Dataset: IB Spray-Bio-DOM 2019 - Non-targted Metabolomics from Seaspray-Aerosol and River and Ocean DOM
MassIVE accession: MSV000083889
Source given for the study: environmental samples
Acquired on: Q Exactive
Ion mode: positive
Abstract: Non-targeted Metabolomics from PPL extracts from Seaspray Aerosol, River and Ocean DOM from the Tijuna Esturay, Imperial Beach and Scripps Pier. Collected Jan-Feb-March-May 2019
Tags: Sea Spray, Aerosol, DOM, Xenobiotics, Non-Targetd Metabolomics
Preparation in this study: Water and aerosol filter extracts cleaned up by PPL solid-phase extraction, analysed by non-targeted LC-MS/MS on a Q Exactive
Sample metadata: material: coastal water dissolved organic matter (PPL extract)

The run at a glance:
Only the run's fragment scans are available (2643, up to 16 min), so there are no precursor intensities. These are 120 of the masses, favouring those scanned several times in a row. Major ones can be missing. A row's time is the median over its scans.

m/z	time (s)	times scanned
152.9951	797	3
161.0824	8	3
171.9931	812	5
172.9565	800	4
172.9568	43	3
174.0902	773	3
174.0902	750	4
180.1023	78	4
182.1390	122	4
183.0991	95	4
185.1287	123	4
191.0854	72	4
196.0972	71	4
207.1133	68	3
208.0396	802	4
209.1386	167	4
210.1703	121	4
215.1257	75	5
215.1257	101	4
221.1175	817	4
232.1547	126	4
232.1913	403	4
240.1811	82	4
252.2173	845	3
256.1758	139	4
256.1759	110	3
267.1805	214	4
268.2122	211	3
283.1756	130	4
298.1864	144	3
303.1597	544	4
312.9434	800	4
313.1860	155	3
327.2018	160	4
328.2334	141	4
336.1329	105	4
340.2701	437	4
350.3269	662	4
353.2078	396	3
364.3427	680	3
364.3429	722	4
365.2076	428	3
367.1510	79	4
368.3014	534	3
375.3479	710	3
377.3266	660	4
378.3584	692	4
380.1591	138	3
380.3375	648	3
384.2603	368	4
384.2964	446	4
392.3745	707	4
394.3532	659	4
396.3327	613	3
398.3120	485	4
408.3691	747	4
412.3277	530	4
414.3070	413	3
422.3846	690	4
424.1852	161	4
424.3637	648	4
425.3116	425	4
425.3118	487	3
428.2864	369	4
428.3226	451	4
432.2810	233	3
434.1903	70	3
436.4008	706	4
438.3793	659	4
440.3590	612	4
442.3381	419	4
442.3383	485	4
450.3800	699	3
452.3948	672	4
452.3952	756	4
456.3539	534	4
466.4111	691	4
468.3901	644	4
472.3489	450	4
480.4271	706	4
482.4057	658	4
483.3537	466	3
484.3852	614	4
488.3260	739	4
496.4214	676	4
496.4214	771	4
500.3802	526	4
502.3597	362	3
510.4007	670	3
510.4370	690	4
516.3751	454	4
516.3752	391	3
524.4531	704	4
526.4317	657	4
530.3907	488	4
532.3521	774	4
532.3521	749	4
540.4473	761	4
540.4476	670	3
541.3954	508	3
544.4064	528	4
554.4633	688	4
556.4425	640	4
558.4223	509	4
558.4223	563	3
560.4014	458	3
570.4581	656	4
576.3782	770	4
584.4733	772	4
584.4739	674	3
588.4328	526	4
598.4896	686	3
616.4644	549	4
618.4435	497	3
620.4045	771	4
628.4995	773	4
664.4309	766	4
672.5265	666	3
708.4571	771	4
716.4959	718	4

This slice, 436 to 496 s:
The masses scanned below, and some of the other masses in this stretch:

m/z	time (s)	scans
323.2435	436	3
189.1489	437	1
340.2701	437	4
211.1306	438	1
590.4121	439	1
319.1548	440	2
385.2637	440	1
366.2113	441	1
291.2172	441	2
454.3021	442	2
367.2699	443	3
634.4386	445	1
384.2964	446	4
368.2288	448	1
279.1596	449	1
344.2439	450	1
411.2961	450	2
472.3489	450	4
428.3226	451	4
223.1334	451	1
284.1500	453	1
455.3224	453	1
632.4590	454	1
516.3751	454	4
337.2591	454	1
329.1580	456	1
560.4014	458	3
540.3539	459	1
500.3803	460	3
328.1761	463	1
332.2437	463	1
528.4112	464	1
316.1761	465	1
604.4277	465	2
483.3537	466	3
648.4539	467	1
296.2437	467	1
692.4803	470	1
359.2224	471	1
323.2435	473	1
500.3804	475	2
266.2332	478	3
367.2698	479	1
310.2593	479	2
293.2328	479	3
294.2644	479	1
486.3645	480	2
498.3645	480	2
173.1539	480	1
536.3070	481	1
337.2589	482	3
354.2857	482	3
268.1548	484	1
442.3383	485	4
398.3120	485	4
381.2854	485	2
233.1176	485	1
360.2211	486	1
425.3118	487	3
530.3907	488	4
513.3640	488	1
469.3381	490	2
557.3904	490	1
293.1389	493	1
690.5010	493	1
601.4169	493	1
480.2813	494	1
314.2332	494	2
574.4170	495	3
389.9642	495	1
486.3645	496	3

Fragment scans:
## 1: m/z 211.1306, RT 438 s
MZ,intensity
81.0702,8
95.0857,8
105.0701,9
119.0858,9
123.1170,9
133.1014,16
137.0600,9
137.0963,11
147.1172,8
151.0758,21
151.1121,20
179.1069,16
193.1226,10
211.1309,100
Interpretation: Ion formula probably C10H20NaO3+. Confidence 0.75.
Peak assignments:
81.0702 C6H9+
95.0857 C7H11+
105.0701 C8H9+
119.0858 C9H11+
123.1170 C9H15+
137.0963 C9H13O+
151.1121 C10H15O+
211.1309 C10H20NaO3+ (precursor)

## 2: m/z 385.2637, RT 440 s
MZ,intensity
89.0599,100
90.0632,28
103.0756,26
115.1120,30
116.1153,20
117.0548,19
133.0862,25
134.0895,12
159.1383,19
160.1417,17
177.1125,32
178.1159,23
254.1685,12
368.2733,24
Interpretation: Low-mass fragments fit 159.1383 C9H19O2+, 117.0548 C5H9O3+, 115.1120 C7H15O+, 103.0756 C5H11O2+, 89.0599 C4H9O2+. Formula: undetermined. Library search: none.

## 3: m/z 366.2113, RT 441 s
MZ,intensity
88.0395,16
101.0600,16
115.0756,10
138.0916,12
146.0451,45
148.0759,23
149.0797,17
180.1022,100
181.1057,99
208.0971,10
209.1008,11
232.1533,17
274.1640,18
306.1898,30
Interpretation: Mass differences fit C2H4O2 to 306.1898. Low-mass fragments fit 146.0451 C5H8NO4+, 138.0916 C8H12NO+, 115.0756 C6H11O2+, 101.0600 C5H9O2+, 88.0395 C3H6NO2+. Formula: undetermined. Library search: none.

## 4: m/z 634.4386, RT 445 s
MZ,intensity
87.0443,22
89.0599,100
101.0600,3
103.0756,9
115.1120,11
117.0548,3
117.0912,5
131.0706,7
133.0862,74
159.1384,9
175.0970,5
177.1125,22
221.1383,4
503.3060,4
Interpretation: Ion formula probably C29H64NO13+. Confidence 0.66.
Peak assignments:
87.0443 C4H7O2+
89.0599 C4H9O2+
103.0756 C5H11O2+
115.1120 C7H15O+
117.0912 C6H13O2+
131.0706 C6H11O3+
159.1384 C9H19O2+
175.0970 C8H15O4+
177.1125 C8H17O4+
221.1383 C10H21O5+
503.3060 C22H47O12+
Chance of each structure for C29H60O13 [M+NH4]+:
CC(CO)OCC(C)OCC(C)OCC(C)OCC(C)OCCOCCOCCOCCOCCOCCOCCO (in silico) (13%)
CCC(C)COCCOCCOCCOCCOCCOCCOCCOCCOCCOCCOCCOCCO (4%)
not listed (83%)

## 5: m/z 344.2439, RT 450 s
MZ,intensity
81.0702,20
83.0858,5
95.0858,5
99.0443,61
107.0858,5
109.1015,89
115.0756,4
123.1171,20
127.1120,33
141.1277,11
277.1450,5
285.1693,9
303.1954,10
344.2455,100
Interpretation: Ion formula probably C18H34NO5+. Confidence 0.86.
Peak assignments:
81.0702 C6H9+
83.0858 C6H11+
95.0858 C7H11+
99.0443 C5H7O2+
107.0858 C8H11+
109.1015 C8H13+
115.0756 C6H11O2+
123.1171 C9H15+
127.1120 C8H15O+
141.1277 C9H17O+
285.1693 C15H25O5+ loss of C3H9N
344.2455 C18H34NO5+ (precursor)

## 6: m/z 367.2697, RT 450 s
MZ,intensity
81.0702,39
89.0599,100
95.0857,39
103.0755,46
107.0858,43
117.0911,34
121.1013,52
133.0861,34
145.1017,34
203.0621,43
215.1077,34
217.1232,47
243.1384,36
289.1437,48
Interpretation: Ion C18H39O7+, likely [M+H]+ of C18H38O7; structure open. Confidence 0.92. Class: Organooxygen compounds. This scan alone may not settle the call.
Peak assignments:
81.0702 C6H9+
89.0599 C4H9O2+
95.0857 C7H11+
103.0755 C5H11O2+
107.0858 C8H11+
117.0911 C6H13O2+
121.1013 C9H13+
145.1017 C11H13+

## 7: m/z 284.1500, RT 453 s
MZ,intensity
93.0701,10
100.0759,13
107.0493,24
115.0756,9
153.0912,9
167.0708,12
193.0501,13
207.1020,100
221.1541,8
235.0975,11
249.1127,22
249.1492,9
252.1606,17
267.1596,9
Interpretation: Ion C14H22NO5+, likely [M+NH4]+ of C14H18O5; structure open. Confidence 0.86.
Peak assignments:
93.0701 C7H9+
107.0493 C7H7O+
115.0756 C6H11O2+
153.0912 C9H13O2+
167.0708 C9H11O3+
207.1020 C12H15O3+ loss of C2H7NO2
235.0975 C13H15O4+
249.1127 C14H17O4+ loss of H2O + NH3

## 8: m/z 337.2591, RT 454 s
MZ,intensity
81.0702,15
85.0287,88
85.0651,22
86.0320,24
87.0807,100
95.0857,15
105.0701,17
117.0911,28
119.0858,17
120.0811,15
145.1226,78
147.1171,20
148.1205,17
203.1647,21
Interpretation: Ranked ion formulas (unconfirmed): C17H37O6+ 0.71. Top candidate: [M+H]+ of C17H36O6. If C17H37O6+: fragments: 203.1647 C11H23O3+, 147.1171 C11H15+, 145.1226 C8H17O2+, 119.0858 C9H11+, 117.0911 C6H13O2+, 105.0701 C8H9+, 95.0857 C7H11+, 87.0807 C5H11O+, 85.0651 C5H9O+, 85.0287 C4H5O2+, 81.0702 C6H9+. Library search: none.

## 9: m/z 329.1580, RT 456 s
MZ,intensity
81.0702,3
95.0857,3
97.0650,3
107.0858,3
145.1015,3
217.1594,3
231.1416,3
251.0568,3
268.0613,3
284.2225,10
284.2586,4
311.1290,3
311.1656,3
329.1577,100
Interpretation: Ion C14H26NaO7+, likely [M+Na]+ of C14H26O7; structure open. Another ion of the same compound would help confirm this. Confidence 0.76.
Peak assignments:
81.0702 C6H9+
95.0857 C7H11+
97.0650 C6H9O+
107.0858 C8H11+
145.1015 C11H13+
329.1577 C14H26NaO7+ (precursor)

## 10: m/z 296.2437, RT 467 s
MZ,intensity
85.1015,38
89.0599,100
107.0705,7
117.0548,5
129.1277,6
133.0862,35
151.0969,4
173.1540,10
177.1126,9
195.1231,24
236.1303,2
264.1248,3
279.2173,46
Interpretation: Ion C14H34NO5+, likely [M+NH4]+ of C14H30O5; structure open. Confidence 0.98.
Peak assignments:
85.1015 C6H13+
89.0599 C4H9O2+
107.0705 C4H11O3+
117.0548 C5H9O3+
129.1277 C8H17O+
151.0969 C6H15O4+
195.1231 C8H19O5+
279.2173 C14H31O5+ loss of NH3
Chance of each structure for C14H30O5 [M+NH4]+:
2-[2-[2-[2-(4-methylpentoxy)ethoxy]ethoxy]ethoxy]ethanol, CC(C)CCCOCCOCCOCCOCCO (12%)
2-[2-[2-[2-(3-methylpentoxy)ethoxy]ethoxy]ethoxy]ethanol, CCC(C)CCOCCOCCOCCOCCO (5%)
2-[2-[2-(2-hexoxyethoxy)ethoxy]ethoxy]ethanol, CCCCCCOCCOCCOCCOCCO (in silico) (4%)
not listed (79%)

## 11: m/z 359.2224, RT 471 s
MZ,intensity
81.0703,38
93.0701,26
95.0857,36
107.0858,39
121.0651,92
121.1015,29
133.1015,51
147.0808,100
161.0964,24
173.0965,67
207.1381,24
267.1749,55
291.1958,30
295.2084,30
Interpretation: The ion is C22H31O4+. Confidence 1.00.
Peak assignments:
81.0703 C6H9+
93.0701 C7H9+
95.0857 C7H11+
107.0858 C8H11+
121.0651 C8H9O+
121.1015 C9H13+
147.0808 C10H11O+
161.0964 C11H13O+
173.0965 C12H13O+
207.1381 C13H19O2+
267.1749 C19H23O+ loss of C3H8O3
291.1958 C18H27O3+ loss of C4H4O

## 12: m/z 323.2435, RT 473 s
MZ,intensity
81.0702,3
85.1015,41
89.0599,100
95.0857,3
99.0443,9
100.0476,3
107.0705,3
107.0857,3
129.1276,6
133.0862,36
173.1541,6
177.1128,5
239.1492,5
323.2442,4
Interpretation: Ion C16H35O6+, likely [M+H]+ of C16H34O6; structure open. Confidence 0.98.
Peak assignments:
85.1015 C6H13+
89.0599 C4H9O2+
99.0443 C5H7O2+
129.1276 C8H17O+
173.1541 C10H21O2+
177.1128 C8H17O4+
239.1492 C10H23O6+ loss of C6H12
323.2442 C16H35O6+ (precursor)

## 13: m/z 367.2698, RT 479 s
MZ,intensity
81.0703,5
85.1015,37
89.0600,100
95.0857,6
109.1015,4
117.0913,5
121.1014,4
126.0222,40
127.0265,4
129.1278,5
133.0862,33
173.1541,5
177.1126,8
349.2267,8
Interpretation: Ion C18H39O7+, likely [M+H]+ of C18H38O7; structure open. Confidence 0.94. Class: Organooxygen compounds.
Peak assignments:
81.0703 C6H9+
85.1015 C6H13+
89.0600 C4H9O2+
95.0857 C7H11+
109.1015 C8H13+
117.0913 C6H13O2+
121.1014 C9H13+
129.1278 C8H17O+
173.1541 C10H21O2+
177.1126 C8H17O4+
Chance of each structure for C18H38O7 [M+H]+:
CCC(C)CCOCCOCCOCCOCCOCCOCCO (9%)
CCCCCCOCCOCCOCCOCCOCCOCCO (8%)
not listed (83%)

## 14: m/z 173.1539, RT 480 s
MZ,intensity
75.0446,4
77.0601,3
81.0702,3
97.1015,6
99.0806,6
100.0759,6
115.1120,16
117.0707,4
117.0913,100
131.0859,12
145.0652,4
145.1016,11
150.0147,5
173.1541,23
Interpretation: Ion C10H21O2+, likely [M+H]+ of C10H20O2; structure open. Confidence 0.93.
Peak assignments:
97.1015 C7H13+ loss of C3H8O2
99.0806 C6H11O+ loss of C4H10O
115.1120 C7H15O+ loss of C3H6O
117.0913 C6H13O2+ loss of C4H8
173.1541 C10H21O2+ (precursor)

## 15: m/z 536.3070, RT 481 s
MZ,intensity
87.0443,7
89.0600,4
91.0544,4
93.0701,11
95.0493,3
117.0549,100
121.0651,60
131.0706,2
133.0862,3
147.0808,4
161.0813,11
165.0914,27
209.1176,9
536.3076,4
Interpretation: Tentatively COC(=O)COCCOCCOCCOCCOCCOCCOCCOCCOc1ccccc1 (C25H42O11, [M+NH4]+). Confidence 0.57. Class: Phenol ethers.
Peak assignments:
87.0443 C4H7O2+
89.0600 C4H9O2+
93.0701 C7H9+
117.0549 C5H9O3+
121.0651 C8H9O+
147.0808 C10H11O+
161.0813 C7H13O4+
165.0914 C10H13O2+
209.1176 C12H17O3+
536.3076 C25H46NO11+ (precursor)
Chance of each structure for C25H42O11 [M+NH4]+:
COC(=O)COCCOCCOCCOCCOCCOCCOCCOCCOc1ccccc1 (57%)
O=C(O)CCOCCOCCOCCOCCOCCOCCOCCOCCOc1ccccc1 (8%)
not listed (35%)

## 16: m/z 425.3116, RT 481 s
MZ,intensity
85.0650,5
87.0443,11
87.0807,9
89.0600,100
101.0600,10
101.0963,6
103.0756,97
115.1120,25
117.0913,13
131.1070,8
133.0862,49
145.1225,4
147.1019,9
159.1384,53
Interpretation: Ion C21H45O8+, likely [M+H]+ of C21H44O8; structure open. Confidence 0.98.
Peak assignments:
85.0650 C5H9O+
87.0443 C4H7O2+
87.0807 C5H11O+
89.0600 C4H9O2+
101.0600 C5H9O2+
101.0963 C6H13O+
103.0756 C5H11O2+
115.1120 C7H15O+
117.0913 C6H13O2+
131.1070 C7H15O2+
145.1225 C8H17O2+
147.1019 C7H15O3+
159.1384 C9H19O2+
Chance of each structure for C21H44O8 [M+H]+:
CCCCOCCOCCOCCOCCOCCOCCOCCOC(C)C (7%)
CCCCOCCOCCOCCOCCOCCOCCOCCOCCC (in silico) (6%)
not listed (87%)

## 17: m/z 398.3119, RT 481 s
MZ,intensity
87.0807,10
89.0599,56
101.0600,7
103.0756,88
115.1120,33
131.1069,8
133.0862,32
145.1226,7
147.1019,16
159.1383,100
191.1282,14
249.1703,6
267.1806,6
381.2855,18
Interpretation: Ion C19H44NO7+, likely [M+NH4]+ of C19H40O7; structure open. Confidence 0.98.
Peak assignments:
87.0807 C5H11O+
89.0599 C4H9O2+
101.0600 C5H9O2+
103.0756 C5H11O2+
115.1120 C7H15O+
131.1069 C7H15O2+
145.1226 C8H17O2+
147.1019 C7H15O3+
159.1383 C9H19O2+
191.1282 C9H19O4+
267.1806 C12H27O6+
381.2855 C19H41O7+ loss of NH3

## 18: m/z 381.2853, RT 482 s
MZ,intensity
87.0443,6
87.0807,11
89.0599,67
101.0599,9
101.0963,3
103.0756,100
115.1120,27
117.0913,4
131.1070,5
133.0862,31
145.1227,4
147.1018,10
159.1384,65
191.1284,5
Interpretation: Appears at about the same time as scan 17, and together they fit one molecule, C19H40O7, as [M+NH4]+ there and [M+H]+ here. That would make the ion C19H41O7+.
Peak assignments:
87.0443 C4H7O2+
87.0807 C5H11O+
89.0599 C4H9O2+
101.0599 C5H9O2+
103.0756 C5H11O2+
115.1120 C7H15O+
131.1070 C7H15O2+
145.1227 C8H17O2+
147.1018 C7H15O3+
159.1384 C9H19O2+
191.1284 C9H19O4+

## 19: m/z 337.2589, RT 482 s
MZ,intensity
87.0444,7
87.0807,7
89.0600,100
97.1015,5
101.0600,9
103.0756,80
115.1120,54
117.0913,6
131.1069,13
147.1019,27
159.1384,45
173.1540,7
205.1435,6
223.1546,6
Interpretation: Ion C17H37O6+, likely [M+H]+ of C17H36O6; structure open. Confidence 0.98.
Peak assignments:
87.0444 C4H7O2+
87.0807 C5H11O+
89.0600 C4H9O2+
97.1015 C7H13+
101.0600 C5H9O2+
103.0756 C5H11O2+
115.1120 C7H15O+
117.0913 C6H13O2+
131.1069 C7H15O2+
147.1019 C7H15O3+
159.1384 C9H19O2+
173.1540 C10H21O2+
205.1435 C10H21O4+
223.1546 C10H23O5+

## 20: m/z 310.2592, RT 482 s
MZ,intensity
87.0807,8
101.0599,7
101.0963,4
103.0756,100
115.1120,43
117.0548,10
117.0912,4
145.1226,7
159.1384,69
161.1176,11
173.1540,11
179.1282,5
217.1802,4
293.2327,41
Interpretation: Ion C15H36NO5+, likely [M+NH4]+ of C15H32O5; structure open. Confidence 0.97.
Peak assignments:
87.0807 C5H11O+
101.0599 C5H9O2+
101.0963 C6H13O+
103.0756 C5H11O2+
115.1120 C7H15O+
117.0548 C5H9O3+
117.0912 C6H13O2+
145.1226 C8H17O2+
159.1384 C9H19O2+
161.1176 C8H17O3+
179.1282 C8H19O4+
217.1802 C12H25O3+
293.2327 C15H33O5+ loss of NH3
Chance of each structure for C15H32O5 [M+NH4]+:
CCCCOCCCOCCCOCCOCCCO (in silico) (7%)
CCCCOCCCOCCCOCCOCCOC (in silico) (4%)
not listed (89%)

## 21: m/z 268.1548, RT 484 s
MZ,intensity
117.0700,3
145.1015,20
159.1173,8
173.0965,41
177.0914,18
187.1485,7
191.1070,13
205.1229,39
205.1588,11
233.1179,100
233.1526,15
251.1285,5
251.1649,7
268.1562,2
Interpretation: Ion C14H22NO4+, likely [M+NH4]+ of C14H18O4; structure open. Confidence 1.00.
Peak assignments:
145.1015 C11H13+
159.1173 C12H15+
173.0965 C12H13O+
177.0914 C11H13O2+ loss of C3H9NO2
191.1070 C12H15O2+ loss of C2H7NO2
205.1229 C13H17O2+ loss of CH5NO2
233.1179 C14H17O3+ loss of H2O + NH3
251.1285 C14H19O4+ loss of NH3
268.1562 C14H22NO4+ (precursor)
Chance of each structure for C14H18O4 [M+NH4]+:
COC(=O)C(C)c1ccc(CC(C)C(=O)O)cc1 (in silico) (12%)
not listed (88%)

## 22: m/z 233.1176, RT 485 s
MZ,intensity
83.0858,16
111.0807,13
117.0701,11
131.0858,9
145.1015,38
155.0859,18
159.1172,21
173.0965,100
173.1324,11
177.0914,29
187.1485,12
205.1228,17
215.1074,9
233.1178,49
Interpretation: Elutes with scan 21, and together they fit one molecule, C14H18O4, as [M+NH4]+ there and [M+H-H2O]+ here. So this ion is probably C14H17O3+.
Peak assignments:
83.0858 C6H11+
111.0807 C7H11O+
117.0701 C9H9+
131.0858 C10H11+
145.1015 C11H13+ loss of C3H4O3
155.0859 C12H11+ loss of C2H6O3
159.1172 C12H15+ loss of C2H2O3
173.0965 C12H13O+ loss of C2H4O2
177.0914 C11H13O2+ loss of C3H4O
205.1228 C13H17O2+ loss of CO
215.1074 C14H15O2+ loss of H2O
233.1178 C14H17O3+ (precursor)

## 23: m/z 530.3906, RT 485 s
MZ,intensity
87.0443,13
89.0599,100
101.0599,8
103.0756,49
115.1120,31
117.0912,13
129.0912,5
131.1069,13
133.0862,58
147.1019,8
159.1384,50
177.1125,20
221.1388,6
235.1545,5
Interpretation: Ion C25H56NO10+, likely [M+NH4]+ of C25H52O10; structure open. Confidence 0.94.
Peak assignments:
87.0443 C4H7O2+
89.0599 C4H9O2+
101.0599 C5H9O2+
103.0756 C5H11O2+
115.1120 C7H15O+
117.0912 C6H13O2+
129.0912 C7H13O2+
131.1069 C7H15O2+
147.1019 C7H15O3+
159.1384 C9H19O2+
177.1125 C8H17O4+
221.1388 C10H21O5+
235.1545 C11H23O5+

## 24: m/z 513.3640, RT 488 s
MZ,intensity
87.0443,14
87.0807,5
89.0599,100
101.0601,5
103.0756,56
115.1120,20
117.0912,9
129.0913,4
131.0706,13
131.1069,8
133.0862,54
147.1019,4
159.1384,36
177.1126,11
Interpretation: Comes out with scan 23, and together they fit one molecule, C25H52O10, as [M+NH4]+ there and [M+H]+ here. That would make the ion C25H53O10+.
Peak assignments:
87.0443 C4H7O2+
87.0807 C5H11O+
89.0599 C4H9O2+
101.0601 C5H9O2+
103.0756 C5H11O2+
115.1120 C7H15O+
117.0912 C6H13O2+
129.0913 C7H13O2+
131.0706 C6H11O3+
131.1069 C7H15O2+
147.1019 C7H15O3+
159.1384 C9H19O2+
177.1126 C8H17O4+

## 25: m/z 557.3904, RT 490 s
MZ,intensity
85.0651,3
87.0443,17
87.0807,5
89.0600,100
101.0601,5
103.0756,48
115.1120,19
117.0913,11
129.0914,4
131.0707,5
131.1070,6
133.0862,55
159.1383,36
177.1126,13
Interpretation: The ion is C27H57O11+. Confidence 0.97. Class: Organooxygen compounds.
Peak assignments:
87.0443 C4H7O2+
87.0807 C5H11O+
89.0600 C4H9O2+
101.0601 C5H9O2+
103.0756 C5H11O2+
115.1120 C7H15O+
117.0913 C6H13O2+
131.0707 C6H11O3+
131.1070 C7H15O2+
159.1383 C9H19O2+
177.1126 C8H17O4+

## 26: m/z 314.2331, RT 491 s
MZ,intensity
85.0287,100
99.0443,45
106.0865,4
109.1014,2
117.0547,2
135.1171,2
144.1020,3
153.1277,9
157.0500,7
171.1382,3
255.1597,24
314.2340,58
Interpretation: CAR 10:1, C17H31NO4, [M+H]+; acylcarnitine by its class-specific fragments.
Peak assignments:
85.0287 C4H5O2+
99.0443 C5H7O2+
153.1277 C10H17O+
157.0500 C7H9O4+
255.1597 C14H23O4+ loss of C3H9N
314.2340 C17H32NO4+ (precursor)

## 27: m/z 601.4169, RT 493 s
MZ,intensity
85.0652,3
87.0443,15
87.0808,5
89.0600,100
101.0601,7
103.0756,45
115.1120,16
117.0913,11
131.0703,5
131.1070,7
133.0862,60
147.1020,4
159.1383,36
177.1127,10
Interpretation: The ion is C29H61O12+. Confidence 0.97.
Peak assignments:
87.0443 C4H7O2+
87.0808 C5H11O+
89.0600 C4H9O2+
101.0601 C5H9O2+
103.0756 C5H11O2+
115.1120 C7H15O+
117.0913 C6H13O2+
131.0703 C6H11O3+
131.1070 C7H15O2+
159.1383 C9H19O2+
177.1127 C8H17O4+

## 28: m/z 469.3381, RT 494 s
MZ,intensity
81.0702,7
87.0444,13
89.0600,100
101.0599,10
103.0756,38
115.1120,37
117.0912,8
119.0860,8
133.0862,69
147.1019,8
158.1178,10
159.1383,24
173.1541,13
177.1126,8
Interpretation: Ion C23H49O9+, likely [M+H]+ of C23H48O9; structure open. Confidence 0.95.
Peak assignments:
81.0702 C6H9+
87.0444 C4H7O2+
89.0600 C4H9O2+
101.0599 C5H9O2+
103.0756 C5H11O2+
115.1120 C7H15O+
117.0912 C6H13O2+
119.0860 C9H11+
147.1019 C7H15O3+
159.1383 C9H19O2+
173.1541 C10H21O2+
177.1126 C8H17O4+

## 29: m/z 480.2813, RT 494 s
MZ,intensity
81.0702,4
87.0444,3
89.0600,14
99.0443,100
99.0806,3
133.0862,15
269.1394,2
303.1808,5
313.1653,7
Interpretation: Ion C22H42NO10+, likely [M+NH4]+ of C22H38O10; structure open. Confidence 0.95.
Peak assignments:
89.0600 C4H9O2+
99.0443 C5H7O2+
303.1808 C15H27O6+

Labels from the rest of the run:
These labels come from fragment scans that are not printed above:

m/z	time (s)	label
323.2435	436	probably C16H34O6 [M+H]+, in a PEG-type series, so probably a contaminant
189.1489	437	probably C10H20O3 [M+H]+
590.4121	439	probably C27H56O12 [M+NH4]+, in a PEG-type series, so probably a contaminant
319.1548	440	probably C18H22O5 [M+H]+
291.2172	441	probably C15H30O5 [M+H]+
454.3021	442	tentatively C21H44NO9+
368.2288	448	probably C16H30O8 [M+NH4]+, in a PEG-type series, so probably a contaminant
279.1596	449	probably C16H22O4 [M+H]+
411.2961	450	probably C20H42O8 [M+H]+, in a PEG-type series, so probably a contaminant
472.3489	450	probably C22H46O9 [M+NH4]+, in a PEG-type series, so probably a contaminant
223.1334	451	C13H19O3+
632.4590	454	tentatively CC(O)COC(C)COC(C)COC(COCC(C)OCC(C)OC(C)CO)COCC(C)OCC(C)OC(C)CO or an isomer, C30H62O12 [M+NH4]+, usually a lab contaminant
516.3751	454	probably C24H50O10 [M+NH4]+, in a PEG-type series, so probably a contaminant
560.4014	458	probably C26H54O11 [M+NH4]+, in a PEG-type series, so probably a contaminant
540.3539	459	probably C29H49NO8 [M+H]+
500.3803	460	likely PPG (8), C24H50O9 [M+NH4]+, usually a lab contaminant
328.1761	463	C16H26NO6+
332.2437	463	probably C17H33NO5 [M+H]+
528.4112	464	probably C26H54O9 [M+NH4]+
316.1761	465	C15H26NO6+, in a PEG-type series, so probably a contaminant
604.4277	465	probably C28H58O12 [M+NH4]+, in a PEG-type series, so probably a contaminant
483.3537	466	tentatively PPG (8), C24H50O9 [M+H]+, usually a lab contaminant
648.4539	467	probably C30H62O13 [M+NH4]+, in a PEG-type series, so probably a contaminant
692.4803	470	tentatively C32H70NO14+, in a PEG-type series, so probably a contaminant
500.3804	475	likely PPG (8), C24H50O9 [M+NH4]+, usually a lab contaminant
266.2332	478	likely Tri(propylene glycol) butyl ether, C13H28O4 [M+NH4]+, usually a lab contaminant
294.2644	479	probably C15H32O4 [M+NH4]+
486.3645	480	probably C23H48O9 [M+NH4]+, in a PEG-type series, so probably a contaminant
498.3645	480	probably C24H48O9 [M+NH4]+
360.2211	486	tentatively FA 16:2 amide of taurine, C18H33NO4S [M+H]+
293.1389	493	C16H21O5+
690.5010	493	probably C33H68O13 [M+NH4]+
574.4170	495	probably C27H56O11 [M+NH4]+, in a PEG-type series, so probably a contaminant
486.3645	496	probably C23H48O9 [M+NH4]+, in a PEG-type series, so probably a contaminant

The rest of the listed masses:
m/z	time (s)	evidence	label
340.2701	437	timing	probably [M+NH4]+ of the molecule that gives 323.2435 (C16H34O6), in a PEG-type series, so probably a contaminant
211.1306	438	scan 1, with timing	probably [M+Na]+ of the molecule that gives 189.1489 (C10H20O3)
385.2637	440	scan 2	unknown
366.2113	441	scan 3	unknown
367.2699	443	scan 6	probably C18H38O7 [M+H]+, in a PEG-type series, so probably a contaminant
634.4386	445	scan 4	tentatively C29H64NO13+, in a PEG-type series, so probably a contaminant
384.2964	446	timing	probably [M+NH4]+ of the molecule that gives 367.2699 (C18H38O7), in a PEG-type series, so probably a contaminant
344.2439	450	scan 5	tentatively C18H34NO5+
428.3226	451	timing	probably [M+NH4]+ of the molecule that gives 411.2961 (C20H42O8), in a PEG-type series, so probably a contaminant
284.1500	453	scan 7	probably C14H18O5 [M+NH4]+
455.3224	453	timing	probably [M+H]+ of the molecule that gives 472.3489 (C22H46O9), in a PEG-type series, so probably a contaminant
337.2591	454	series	probably a PEG-type polymer or detergent, in a series with steps of C2H4O
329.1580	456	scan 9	probably C14H26O7 [M+Na]+
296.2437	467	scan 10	probably C14H30O5 [M+NH4]+, in a PEG-type series, so probably a contaminant
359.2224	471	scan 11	C22H31O4+
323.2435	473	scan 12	probably C16H34O6 [M+H]+, in a PEG-type series, so probably a contaminant
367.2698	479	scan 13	probably C18H38O7 [M+H]+, in a PEG-type series, so probably a contaminant
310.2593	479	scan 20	probably C15H32O5 [M+NH4]+, in a PEG-type series, so probably a contaminant
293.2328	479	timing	probably [M+H]+ of the molecule that gives 310.2593 (C15H32O5), in a PEG-type series, so probably a contaminant
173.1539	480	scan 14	probably C10H20O2 [M+H]+
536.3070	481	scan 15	tentatively COC(=O)COCCOCCOCCOCCOCCOCCOCCOCCOc1ccccc1, C25H42O11 [M+NH4]+, usually a lab contaminant
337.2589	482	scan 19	probably C17H36O6 [M+H]+, in a PEG-type series, so probably a contaminant
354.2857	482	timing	probably [M+NH4]+ of the molecule that gives 337.2589 (C17H36O6), in a PEG-type series, so probably a contaminant
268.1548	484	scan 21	probably C14H18O4 [M+NH4]+
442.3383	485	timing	probably [M+NH4]+ of the molecule that gives 425.3118 (C21H44O8), in a PEG-type series, so probably a contaminant
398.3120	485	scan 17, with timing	probably [M+NH4]+ of the molecule that gives 381.2854 (C19H40O7), in a PEG-type series, so probably a contaminant
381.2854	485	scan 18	probably C19H40O7 [M+H]+, in a PEG-type series, so probably a contaminant
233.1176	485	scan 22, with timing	probably [M+H-H2O]+ of the molecule that gives 268.1548 (C14H18O4)
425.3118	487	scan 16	probably C21H44O8 [M+H]+, in a PEG-type series, so probably a contaminant
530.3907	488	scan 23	probably C25H52O10 [M+NH4]+, in a PEG-type series, so probably a contaminant
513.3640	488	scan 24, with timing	probably [M+H]+ of the molecule that gives 530.3907 (C25H52O10), in a PEG-type series, so probably a contaminant
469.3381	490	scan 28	probably C23H48O9 [M+H]+, in a PEG-type series, so probably a contaminant
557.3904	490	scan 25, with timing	probably [M+H]+ of the molecule that gives 574.4170 (C27H56O11), in a PEG-type series, so probably a contaminant
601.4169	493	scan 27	C29H61O12+, in a PEG-type series, so probably a contaminant
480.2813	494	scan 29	probably C22H38O10 [M+NH4]+
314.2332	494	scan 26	CAR 10:1, C17H31NO4 [M+H]+
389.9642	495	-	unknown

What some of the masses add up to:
- At 436 s, 2 masses probably come from one molecule, C16H34O6, in a PEG-type series, so probably a contaminant: 323.2435 [M+H]+ and 340.2701 [M+NH4]+.
- At 437 s, 2 masses probably come from one molecule, C10H20O3: 189.1489 [M+H]+ and 211.1306 [M+Na]+.
- At 443 s, 2 masses probably come from one molecule, C18H38O7, in a PEG-type series, so probably a contaminant: 367.2699 [M+H]+ and 384.2964 [M+NH4]+.
- At 450 s, 2 masses probably come from one molecule, C20H42O8, in a PEG-type series, so probably a contaminant: 411.2961 [M+H]+ and 428.3226 [M+NH4]+.
- At 450 s, 2 masses probably come from one molecule, C22H46O9, in a PEG-type series, so probably a contaminant: 472.3489 [M+NH4]+ and 455.3224 [M+H]+.
- At 479 s, 2 masses probably come from one molecule, C15H32O5, in a PEG-type series, so probably a contaminant: 310.2593 [M+NH4]+ and 293.2328 [M+H]+.
- At 482 s, 2 masses probably come from one molecule, C17H36O6, in a PEG-type series, so probably a contaminant: 337.2589 [M+H]+ and 354.2857 [M+NH4]+.
- At 484 s, 2 masses probably come from one molecule, C14H18O4: 268.1548 [M+NH4]+ and 233.1176 [M+H-H2O]+.
- At 485 s, 2 masses probably come from one molecule, C19H40O7, in a PEG-type series, so probably a contaminant: 381.2854 [M+H]+ and 398.3120 [M+NH4]+.
- At 487 s, 2 masses probably come from one molecule, C21H44O8, in a PEG-type series, so probably a contaminant: 425.3118 [M+H]+ and 442.3383 [M+NH4]+.
- At 488 s, 2 masses probably come from one molecule, C25H52O10, in a PEG-type series, so probably a contaminant: 530.3907 [M+NH4]+ and 513.3640 [M+H]+.
- At 495 s, 2 masses probably come from one molecule, C27H56O11, in a PEG-type series, so probably a contaminant: 574.4170 [M+NH4]+ and 557.3904 [M+H]+.